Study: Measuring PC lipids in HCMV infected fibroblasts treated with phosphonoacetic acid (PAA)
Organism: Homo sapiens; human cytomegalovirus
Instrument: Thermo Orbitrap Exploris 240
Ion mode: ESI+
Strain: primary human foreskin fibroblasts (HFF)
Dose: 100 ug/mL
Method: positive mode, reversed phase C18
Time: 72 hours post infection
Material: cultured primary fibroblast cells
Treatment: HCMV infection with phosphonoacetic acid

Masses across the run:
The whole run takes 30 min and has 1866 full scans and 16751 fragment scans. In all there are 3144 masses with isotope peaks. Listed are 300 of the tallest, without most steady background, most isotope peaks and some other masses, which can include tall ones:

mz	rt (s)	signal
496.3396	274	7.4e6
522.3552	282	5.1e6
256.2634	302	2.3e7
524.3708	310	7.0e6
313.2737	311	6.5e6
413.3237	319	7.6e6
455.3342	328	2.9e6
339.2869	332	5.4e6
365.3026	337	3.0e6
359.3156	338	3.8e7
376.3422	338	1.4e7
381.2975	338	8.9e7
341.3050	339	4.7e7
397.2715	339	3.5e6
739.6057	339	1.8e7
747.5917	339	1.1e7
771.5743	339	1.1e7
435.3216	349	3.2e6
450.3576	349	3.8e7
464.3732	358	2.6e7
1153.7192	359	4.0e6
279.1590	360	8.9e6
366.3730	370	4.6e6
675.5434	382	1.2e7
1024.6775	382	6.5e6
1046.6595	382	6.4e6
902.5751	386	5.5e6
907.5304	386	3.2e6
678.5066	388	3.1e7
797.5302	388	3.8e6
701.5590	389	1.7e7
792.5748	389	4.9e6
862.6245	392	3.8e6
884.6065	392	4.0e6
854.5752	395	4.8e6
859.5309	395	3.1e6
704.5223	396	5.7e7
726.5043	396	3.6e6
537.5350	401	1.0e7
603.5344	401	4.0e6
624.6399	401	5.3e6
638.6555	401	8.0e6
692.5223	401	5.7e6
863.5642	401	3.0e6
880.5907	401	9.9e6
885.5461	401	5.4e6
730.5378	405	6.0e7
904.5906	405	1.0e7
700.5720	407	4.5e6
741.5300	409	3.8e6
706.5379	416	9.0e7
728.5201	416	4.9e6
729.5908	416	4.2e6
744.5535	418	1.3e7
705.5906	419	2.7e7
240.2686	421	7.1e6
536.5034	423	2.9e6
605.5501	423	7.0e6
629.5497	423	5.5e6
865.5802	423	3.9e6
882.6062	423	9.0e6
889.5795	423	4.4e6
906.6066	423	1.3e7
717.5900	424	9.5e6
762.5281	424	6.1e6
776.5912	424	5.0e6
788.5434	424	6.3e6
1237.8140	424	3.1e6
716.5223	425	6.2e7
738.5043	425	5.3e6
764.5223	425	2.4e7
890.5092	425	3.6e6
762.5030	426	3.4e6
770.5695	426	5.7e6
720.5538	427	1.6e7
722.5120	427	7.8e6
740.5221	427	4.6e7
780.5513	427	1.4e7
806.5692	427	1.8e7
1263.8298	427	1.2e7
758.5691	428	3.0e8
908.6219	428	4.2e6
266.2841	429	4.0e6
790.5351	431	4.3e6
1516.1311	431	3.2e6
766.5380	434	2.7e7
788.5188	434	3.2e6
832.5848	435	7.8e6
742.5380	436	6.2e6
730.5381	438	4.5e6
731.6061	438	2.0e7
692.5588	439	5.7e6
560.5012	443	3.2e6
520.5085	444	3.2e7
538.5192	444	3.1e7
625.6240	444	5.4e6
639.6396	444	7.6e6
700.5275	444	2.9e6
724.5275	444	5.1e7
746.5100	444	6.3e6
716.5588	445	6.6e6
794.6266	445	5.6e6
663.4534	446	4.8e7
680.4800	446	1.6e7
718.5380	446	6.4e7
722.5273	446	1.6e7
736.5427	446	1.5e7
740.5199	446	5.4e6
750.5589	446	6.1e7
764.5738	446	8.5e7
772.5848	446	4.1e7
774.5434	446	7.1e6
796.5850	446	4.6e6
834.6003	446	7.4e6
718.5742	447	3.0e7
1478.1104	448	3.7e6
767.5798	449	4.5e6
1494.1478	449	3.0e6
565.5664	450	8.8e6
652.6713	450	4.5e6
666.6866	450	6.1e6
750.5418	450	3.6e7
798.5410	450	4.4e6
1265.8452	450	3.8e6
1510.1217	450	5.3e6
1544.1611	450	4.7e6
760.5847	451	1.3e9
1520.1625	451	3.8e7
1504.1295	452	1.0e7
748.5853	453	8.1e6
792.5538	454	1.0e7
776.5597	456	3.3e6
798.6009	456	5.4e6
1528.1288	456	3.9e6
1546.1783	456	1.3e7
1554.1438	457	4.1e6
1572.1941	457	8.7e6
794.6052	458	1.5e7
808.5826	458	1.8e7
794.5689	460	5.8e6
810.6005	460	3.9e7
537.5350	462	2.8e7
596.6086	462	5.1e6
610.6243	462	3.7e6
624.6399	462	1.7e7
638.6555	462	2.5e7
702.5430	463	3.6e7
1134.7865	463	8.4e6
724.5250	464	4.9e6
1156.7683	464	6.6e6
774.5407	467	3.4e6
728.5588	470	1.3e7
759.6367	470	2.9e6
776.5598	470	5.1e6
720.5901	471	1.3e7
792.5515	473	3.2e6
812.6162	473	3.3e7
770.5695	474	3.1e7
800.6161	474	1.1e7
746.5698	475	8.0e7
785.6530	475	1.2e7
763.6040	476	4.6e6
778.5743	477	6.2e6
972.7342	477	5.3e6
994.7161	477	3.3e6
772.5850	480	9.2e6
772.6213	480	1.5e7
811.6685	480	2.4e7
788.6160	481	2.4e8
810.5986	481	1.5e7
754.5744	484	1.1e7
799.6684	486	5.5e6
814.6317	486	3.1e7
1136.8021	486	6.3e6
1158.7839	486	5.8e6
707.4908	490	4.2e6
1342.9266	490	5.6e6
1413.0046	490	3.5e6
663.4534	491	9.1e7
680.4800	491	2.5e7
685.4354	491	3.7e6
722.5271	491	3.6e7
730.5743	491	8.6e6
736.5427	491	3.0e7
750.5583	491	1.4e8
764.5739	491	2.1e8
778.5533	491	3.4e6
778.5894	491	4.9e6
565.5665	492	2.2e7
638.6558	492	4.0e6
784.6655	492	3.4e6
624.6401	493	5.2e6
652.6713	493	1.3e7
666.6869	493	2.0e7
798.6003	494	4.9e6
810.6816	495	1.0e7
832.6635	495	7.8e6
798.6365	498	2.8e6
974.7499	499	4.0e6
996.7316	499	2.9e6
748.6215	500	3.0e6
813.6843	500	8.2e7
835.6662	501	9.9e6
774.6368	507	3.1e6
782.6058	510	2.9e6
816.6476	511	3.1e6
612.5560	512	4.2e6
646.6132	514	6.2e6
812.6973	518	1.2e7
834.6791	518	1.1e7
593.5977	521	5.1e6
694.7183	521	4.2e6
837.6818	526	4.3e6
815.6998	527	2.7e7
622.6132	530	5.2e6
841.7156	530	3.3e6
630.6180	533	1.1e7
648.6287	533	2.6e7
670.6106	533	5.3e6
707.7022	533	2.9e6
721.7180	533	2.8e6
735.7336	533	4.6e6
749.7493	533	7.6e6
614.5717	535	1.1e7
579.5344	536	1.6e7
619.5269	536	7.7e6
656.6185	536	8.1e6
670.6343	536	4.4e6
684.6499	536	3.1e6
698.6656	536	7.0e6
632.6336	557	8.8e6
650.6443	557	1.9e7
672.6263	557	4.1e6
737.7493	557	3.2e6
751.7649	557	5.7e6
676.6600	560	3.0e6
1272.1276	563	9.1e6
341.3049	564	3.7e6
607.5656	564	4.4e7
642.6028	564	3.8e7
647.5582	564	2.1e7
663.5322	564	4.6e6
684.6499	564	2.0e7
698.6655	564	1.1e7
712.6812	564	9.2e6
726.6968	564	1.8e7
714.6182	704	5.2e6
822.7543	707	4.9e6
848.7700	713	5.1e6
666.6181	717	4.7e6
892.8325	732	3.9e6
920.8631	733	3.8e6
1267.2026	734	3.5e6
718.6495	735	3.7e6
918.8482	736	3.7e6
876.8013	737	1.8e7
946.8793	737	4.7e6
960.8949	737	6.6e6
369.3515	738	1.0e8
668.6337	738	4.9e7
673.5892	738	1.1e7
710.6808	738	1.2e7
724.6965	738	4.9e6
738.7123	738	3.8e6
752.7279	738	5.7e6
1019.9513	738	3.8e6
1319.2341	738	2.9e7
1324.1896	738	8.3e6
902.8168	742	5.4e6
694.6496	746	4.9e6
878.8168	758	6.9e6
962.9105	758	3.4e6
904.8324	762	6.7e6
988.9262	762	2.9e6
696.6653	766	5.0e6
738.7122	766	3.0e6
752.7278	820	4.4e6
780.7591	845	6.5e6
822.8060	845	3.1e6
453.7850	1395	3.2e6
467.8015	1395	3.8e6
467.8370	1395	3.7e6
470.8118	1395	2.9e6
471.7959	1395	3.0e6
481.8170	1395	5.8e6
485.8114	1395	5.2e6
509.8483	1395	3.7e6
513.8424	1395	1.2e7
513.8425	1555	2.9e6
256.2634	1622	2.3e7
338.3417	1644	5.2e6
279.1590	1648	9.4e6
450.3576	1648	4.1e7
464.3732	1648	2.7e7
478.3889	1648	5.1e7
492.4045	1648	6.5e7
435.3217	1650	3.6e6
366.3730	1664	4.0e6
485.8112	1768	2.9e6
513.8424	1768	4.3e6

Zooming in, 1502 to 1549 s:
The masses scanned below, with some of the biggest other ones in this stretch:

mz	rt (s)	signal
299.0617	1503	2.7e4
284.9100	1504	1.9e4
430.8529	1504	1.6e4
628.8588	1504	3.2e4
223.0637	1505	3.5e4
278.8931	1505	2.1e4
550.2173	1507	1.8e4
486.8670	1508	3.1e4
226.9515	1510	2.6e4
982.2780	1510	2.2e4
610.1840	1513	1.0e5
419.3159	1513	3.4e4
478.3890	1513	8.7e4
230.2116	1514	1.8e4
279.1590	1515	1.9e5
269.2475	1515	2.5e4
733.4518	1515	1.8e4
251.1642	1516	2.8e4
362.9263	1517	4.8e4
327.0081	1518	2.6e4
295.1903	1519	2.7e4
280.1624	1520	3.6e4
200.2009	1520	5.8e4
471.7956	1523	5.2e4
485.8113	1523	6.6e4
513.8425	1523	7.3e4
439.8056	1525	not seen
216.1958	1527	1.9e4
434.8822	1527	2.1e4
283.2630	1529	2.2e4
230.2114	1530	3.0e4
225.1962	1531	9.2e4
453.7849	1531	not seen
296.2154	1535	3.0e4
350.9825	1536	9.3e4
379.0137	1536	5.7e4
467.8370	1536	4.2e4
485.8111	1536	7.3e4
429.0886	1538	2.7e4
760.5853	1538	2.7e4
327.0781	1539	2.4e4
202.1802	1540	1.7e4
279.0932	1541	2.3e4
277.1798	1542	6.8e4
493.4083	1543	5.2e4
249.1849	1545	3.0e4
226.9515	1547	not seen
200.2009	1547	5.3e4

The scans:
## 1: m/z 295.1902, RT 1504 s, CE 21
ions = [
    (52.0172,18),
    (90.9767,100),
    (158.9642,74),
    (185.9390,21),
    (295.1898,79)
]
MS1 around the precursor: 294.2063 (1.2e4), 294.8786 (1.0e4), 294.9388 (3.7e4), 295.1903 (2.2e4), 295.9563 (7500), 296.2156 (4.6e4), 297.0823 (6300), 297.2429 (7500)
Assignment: Best ion formula, uncertain: C17H27O4+. Another ion of the same compound would help confirm this. Some main peaks are unassigned, so the spectrum may be mixed. The spectrum may be mixed.

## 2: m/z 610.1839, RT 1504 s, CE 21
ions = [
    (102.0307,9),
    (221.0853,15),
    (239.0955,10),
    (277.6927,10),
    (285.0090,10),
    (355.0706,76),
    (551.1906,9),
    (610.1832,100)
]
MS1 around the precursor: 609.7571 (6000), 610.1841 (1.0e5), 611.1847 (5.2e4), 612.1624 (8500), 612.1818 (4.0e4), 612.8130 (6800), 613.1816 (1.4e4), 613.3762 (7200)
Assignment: Likely siloxane background ion. This scan alone may not settle the call.

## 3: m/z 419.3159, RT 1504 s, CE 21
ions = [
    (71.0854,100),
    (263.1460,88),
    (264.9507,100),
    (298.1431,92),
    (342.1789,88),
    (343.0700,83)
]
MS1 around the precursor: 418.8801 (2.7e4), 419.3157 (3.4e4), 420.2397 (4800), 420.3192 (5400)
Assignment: Best ion formula, uncertain: C26H43O4+. This scan alone may not settle the call. Some main peaks are unassigned, so the spectrum may be mixed.

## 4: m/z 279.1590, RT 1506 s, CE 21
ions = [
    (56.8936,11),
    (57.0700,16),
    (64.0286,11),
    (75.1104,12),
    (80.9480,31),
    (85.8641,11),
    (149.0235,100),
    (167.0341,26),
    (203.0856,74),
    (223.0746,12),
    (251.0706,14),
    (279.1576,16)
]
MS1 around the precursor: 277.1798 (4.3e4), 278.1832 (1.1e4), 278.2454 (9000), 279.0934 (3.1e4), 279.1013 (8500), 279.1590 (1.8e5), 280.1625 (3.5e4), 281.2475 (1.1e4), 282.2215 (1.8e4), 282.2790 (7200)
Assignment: The ion is C16H23O4+. This scan alone may not settle the call.

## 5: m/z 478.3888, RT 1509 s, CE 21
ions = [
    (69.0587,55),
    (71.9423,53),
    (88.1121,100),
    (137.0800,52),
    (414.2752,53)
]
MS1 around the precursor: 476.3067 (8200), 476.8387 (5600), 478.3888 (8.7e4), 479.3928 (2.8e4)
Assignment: Best ion formula, uncertain: C29H52NO4+.

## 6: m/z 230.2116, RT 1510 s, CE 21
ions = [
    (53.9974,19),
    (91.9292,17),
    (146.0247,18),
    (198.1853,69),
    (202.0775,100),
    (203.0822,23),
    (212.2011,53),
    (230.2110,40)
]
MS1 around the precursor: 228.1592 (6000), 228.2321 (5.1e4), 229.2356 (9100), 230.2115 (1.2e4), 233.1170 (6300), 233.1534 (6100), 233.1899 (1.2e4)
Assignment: Best ion formula, uncertain: C13H28NO2+.

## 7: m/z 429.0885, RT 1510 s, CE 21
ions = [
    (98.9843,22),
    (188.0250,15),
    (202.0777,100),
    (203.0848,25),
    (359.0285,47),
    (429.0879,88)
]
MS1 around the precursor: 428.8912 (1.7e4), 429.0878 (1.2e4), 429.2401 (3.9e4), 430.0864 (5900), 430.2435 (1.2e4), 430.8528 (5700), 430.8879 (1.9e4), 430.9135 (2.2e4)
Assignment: Likely siloxane background ion. This scan alone may not settle the call. The spectrum may be mixed.

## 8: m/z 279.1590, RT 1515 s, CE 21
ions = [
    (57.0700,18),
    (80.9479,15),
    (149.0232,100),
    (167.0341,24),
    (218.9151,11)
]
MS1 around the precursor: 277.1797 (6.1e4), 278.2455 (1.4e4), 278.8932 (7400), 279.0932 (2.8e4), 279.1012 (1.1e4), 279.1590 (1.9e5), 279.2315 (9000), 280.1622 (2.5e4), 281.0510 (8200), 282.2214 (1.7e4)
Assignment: The ion is C16H23O4+.
Possible structures for C16H22O4 [M+H]+ (probability): O=C1CCC2(CC1)OOC1(O2)C2CC3CC(C2)CC1C3: 14% | Octyl hydrogen phthalate, CCCCCCCCOC(=O)c1ccccc1C(=O)O: 5% | Diisobutyl phthalate, CC(C)COC(=O)c1ccccc1C(=O)OCC(C)C: 4% | Dibutyl phthalate, CCCCOC(=O)c1ccccc1C(=O)OCCCC: 3% | not listed: 74%
Fragment ions: 57.0700: C4H9+ | 149.0232: C8H5O3+ | 167.0341: C8H7O4+

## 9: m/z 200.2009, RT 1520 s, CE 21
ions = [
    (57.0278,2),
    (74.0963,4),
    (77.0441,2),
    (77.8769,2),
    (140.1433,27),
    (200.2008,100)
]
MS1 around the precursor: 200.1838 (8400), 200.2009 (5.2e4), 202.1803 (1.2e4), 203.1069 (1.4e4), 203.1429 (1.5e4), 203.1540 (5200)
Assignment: The ion is C12H26NO+.
Fragment ions: 74.0963: C4H12N+ | 140.1433: C9H18N+ (C3H8O lost) | 200.2008: precursor

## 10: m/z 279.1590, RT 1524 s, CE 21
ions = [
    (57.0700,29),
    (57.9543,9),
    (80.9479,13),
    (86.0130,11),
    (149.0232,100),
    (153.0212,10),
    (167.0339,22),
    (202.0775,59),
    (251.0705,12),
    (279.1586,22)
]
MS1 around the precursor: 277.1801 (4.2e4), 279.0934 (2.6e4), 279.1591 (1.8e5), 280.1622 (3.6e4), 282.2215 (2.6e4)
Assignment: Likely formula C16H22O4 ([M+H]+, ion C16H23O4+). Class: Benzene and substituted derivatives.
Possible structures for C16H22O4 [M+H]+ (probability): Octyl hydrogen phthalate, CCCCCCCCOC(=O)c1ccccc1C(=O)O: 21% | Diisobutyl phthalate, CC(C)COC(=O)c1ccccc1C(=O)OCC(C)C: 5% | O=C1CCC2(CC1)OOC1(O2)C2CC3CC(C2)CC1C3: 4% | not listed: 70%
Fragment ions: 57.0700: C4H9+ | 149.0232: C8H5O3+ | 167.0339: C8H7O4+ | 279.1586: precursor

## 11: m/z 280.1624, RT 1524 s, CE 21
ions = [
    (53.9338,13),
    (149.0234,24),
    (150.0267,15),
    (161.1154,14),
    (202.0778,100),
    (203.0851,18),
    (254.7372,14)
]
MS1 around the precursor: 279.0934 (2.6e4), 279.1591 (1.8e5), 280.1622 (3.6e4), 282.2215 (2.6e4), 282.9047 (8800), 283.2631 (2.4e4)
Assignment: The ion is C16H23O4+. What was isolated is the M+1 isotope of that ion.

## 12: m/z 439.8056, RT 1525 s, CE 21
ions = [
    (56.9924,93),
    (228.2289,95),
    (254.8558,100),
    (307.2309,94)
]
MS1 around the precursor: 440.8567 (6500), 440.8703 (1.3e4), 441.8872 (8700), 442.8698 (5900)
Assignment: Likely inorganic or metal-containing ion. This scan alone may not settle the call.

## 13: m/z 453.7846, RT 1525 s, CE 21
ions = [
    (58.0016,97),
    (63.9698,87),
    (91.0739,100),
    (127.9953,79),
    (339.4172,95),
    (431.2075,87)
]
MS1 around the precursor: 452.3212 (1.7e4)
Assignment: Likely inorganic or metal-containing ion. This scan alone may not settle the call.

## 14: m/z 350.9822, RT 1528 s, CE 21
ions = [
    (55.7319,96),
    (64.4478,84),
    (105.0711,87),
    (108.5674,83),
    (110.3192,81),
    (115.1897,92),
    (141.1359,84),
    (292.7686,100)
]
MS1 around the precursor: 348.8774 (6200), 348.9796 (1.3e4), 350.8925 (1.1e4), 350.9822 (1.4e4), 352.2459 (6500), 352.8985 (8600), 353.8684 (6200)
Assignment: Likely inorganic or metal-containing ion. This scan alone may not settle the call.

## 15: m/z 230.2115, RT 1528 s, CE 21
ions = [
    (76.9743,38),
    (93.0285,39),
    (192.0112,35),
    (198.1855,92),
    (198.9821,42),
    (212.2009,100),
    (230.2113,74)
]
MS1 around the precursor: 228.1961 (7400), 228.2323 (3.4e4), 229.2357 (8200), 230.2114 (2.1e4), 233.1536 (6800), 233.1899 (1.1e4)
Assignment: The ion is C13H28NO2+.
Possible structures for C13H27NO2 [M+H]+ (probability): 12-(methylamino)dodecanoic acid, CNCCCCCCCCCCCC(=O)O: 12% | not listed: 88%
Fragment ions: 198.1855: C12H24NO+ (CH4O lost) | 212.2009: C13H26NO+ (H2O lost) | 230.2113: precursor

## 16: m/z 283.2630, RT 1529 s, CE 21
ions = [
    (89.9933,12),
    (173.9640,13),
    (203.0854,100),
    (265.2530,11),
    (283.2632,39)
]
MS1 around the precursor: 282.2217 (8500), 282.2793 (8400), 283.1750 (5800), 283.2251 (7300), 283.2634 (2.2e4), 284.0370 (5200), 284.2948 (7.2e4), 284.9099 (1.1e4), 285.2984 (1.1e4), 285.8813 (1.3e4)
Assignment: Best ion formula, uncertain: C18H35O2+. Some main peaks are unassigned, so the spectrum may be mixed.

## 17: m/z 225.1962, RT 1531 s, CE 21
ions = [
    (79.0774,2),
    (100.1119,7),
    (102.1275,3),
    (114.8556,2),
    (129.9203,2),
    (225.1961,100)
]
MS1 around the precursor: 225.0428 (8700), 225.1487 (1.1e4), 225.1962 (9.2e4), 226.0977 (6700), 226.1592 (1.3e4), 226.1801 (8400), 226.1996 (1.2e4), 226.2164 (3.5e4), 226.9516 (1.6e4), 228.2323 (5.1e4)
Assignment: The ion is C13H25N2O+.
Possible structures for C13H24N2O [M+H]+ (probability): Dicyclohexylurea, O=C(NC1CCCCC1)NC1CCCCC1: 36% | not listed: 64%
Fragment ions: 100.1119: C6H14N+ | 102.1275: C6H16N+ | 225.1961: precursor

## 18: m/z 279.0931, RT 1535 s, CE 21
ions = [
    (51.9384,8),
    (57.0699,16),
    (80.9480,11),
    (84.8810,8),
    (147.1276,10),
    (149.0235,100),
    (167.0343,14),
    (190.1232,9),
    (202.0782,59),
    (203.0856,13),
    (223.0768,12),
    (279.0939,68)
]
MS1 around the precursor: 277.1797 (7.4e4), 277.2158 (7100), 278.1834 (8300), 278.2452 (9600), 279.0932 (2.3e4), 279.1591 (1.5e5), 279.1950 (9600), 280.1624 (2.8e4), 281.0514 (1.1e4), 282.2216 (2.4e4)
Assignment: Best ion formula, uncertain: C18H16OP+. This spectrum alone may not be enough to confirm it. The spectrum may be mixed.

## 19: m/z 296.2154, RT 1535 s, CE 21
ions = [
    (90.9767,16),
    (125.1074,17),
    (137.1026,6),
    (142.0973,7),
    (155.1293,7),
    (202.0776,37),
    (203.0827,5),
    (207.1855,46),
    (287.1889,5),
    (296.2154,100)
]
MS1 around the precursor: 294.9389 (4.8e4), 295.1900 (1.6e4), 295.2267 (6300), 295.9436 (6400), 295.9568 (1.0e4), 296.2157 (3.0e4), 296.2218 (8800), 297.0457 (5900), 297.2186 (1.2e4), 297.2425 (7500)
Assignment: Formula: undetermined. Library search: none.

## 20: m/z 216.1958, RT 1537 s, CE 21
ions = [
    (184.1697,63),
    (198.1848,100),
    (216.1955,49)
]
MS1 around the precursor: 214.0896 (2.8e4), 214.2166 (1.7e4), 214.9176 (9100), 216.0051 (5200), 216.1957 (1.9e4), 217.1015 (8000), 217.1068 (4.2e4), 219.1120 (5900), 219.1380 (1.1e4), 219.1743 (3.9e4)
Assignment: Likely formula C12H25NO2 ([M+H]+, ion C12H26NO2+).
Fragment ions: 184.1697: C11H22NO+ (CH4O lost) | 198.1848: C12H24NO+ (H2O lost) | 216.1955: precursor

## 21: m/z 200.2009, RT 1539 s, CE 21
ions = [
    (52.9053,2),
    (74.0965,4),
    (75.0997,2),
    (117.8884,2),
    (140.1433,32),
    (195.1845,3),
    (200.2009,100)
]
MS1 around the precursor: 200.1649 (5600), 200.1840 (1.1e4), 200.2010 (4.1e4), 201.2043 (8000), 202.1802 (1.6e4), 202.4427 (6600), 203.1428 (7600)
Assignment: Likely formula C12H25NO ([M+H]+, ion C12H26NO+).
Fragment ions: 74.0965: C4H12N+ | 140.1433: C9H18N+ (C3H8O lost) | 200.2009: precursor

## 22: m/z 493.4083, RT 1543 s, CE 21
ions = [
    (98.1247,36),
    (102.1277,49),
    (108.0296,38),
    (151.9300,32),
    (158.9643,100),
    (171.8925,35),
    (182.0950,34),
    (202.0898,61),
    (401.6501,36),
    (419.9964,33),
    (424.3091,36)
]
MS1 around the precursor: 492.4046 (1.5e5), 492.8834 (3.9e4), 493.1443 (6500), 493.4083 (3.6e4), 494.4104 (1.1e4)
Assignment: Best ion formula, uncertain: C30H54NO4+. What was isolated is the M+1 isotope of that ion. The spectrum may be mixed.

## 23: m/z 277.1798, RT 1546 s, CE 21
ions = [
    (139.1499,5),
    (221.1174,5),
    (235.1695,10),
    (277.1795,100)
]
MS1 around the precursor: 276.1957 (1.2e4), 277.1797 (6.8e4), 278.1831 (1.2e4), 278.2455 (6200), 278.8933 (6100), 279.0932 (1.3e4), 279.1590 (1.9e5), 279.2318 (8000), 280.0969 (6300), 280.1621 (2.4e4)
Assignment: The ion is C17H25O3+.
Fragment ions: 221.1174: C13H17O3+ (C4H8 lost) | 235.1695: C15H23O2+ (C2H2O lost) | 277.1795: precursor

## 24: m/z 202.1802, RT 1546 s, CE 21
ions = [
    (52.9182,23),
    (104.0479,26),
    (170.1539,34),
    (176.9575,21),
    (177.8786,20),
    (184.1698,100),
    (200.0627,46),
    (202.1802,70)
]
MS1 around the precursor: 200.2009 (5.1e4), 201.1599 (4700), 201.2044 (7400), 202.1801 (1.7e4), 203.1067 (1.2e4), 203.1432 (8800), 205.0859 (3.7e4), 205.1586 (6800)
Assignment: The ion is C11H24NO2+. This scan alone may not settle the call.

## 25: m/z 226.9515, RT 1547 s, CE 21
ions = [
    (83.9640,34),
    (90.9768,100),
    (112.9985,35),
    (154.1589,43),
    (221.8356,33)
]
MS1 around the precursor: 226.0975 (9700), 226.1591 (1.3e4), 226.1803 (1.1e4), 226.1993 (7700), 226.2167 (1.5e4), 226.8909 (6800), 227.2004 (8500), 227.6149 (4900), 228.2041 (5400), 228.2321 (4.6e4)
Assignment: Likely salt cluster ion.

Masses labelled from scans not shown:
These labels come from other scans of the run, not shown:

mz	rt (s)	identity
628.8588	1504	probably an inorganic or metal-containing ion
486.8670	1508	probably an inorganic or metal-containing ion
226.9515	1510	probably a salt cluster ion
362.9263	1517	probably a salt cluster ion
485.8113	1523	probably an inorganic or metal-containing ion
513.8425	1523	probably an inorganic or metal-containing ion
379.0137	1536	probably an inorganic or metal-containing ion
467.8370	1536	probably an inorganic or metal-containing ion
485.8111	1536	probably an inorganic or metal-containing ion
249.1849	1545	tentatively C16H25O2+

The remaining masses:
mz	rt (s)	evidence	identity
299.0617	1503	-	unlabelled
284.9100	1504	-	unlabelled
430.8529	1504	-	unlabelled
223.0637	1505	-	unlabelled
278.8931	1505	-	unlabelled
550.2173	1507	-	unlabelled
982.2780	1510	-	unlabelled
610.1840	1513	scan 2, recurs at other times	probably a siloxane background ion (perhaps background, or a peak's tail)
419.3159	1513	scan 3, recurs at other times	tentatively C26H43O4+ (the spectrum may be mixed) (perhaps background, or a peak's tail)
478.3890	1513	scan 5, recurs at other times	tentatively C29H52NO4+ (perhaps background, or a peak's tail)
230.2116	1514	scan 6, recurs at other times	tentatively C13H28NO2+ (perhaps background, or a peak's tail)
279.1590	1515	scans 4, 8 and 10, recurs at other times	probably C16H22O4 [M+H]+ (perhaps background, or a peak's tail)
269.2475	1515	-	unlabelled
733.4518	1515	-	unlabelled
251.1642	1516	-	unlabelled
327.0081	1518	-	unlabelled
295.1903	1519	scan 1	tentatively C17H27O4+ (the spectrum may be mixed)
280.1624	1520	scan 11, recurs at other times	perhaps an isotope peak of C16H23O4+ (perhaps background, or a peak's tail)
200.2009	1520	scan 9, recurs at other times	C12H26NO+ (perhaps background, or a peak's tail)
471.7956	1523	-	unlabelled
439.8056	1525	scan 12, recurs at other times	probably an inorganic or metal-containing ion (not in the survey scan, so doubtful) (perhaps background, or a peak's tail)
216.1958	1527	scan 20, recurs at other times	probably C12H25NO2 [M+H]+ (perhaps background, or a peak's tail)
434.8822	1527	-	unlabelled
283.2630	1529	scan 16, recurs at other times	tentatively C18H35O2+ (the spectrum may be mixed) (perhaps background, or a peak's tail)
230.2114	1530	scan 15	C13H28NO2+
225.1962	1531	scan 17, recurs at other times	C13H25N2O+ (perhaps background, or a peak's tail)
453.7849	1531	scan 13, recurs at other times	probably an inorganic or metal-containing ion (not in the survey scan, so doubtful) (perhaps background, or a peak's tail)
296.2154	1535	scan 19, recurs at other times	unlabelled (perhaps background, or a peak's tail)
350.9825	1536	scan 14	probably an inorganic or metal-containing ion
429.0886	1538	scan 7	probably a siloxane background ion
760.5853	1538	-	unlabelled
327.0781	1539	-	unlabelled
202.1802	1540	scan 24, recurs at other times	probably C11H24NO2+ (perhaps background, or a peak's tail)
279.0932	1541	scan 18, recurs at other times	tentatively C18H16OP+ (the spectrum may be mixed) (perhaps background, or a peak's tail)
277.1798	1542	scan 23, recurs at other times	C17H25O3+ (perhaps background, or a peak's tail)
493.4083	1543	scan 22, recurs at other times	perhaps an isotope peak of C30H54NO4+ (perhaps background, or a peak's tail)
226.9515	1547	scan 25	probably a salt cluster ion (not in the survey scan, so doubtful)
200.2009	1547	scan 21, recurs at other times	probably C12H25NO [M+H]+ (perhaps background, or a peak's tail)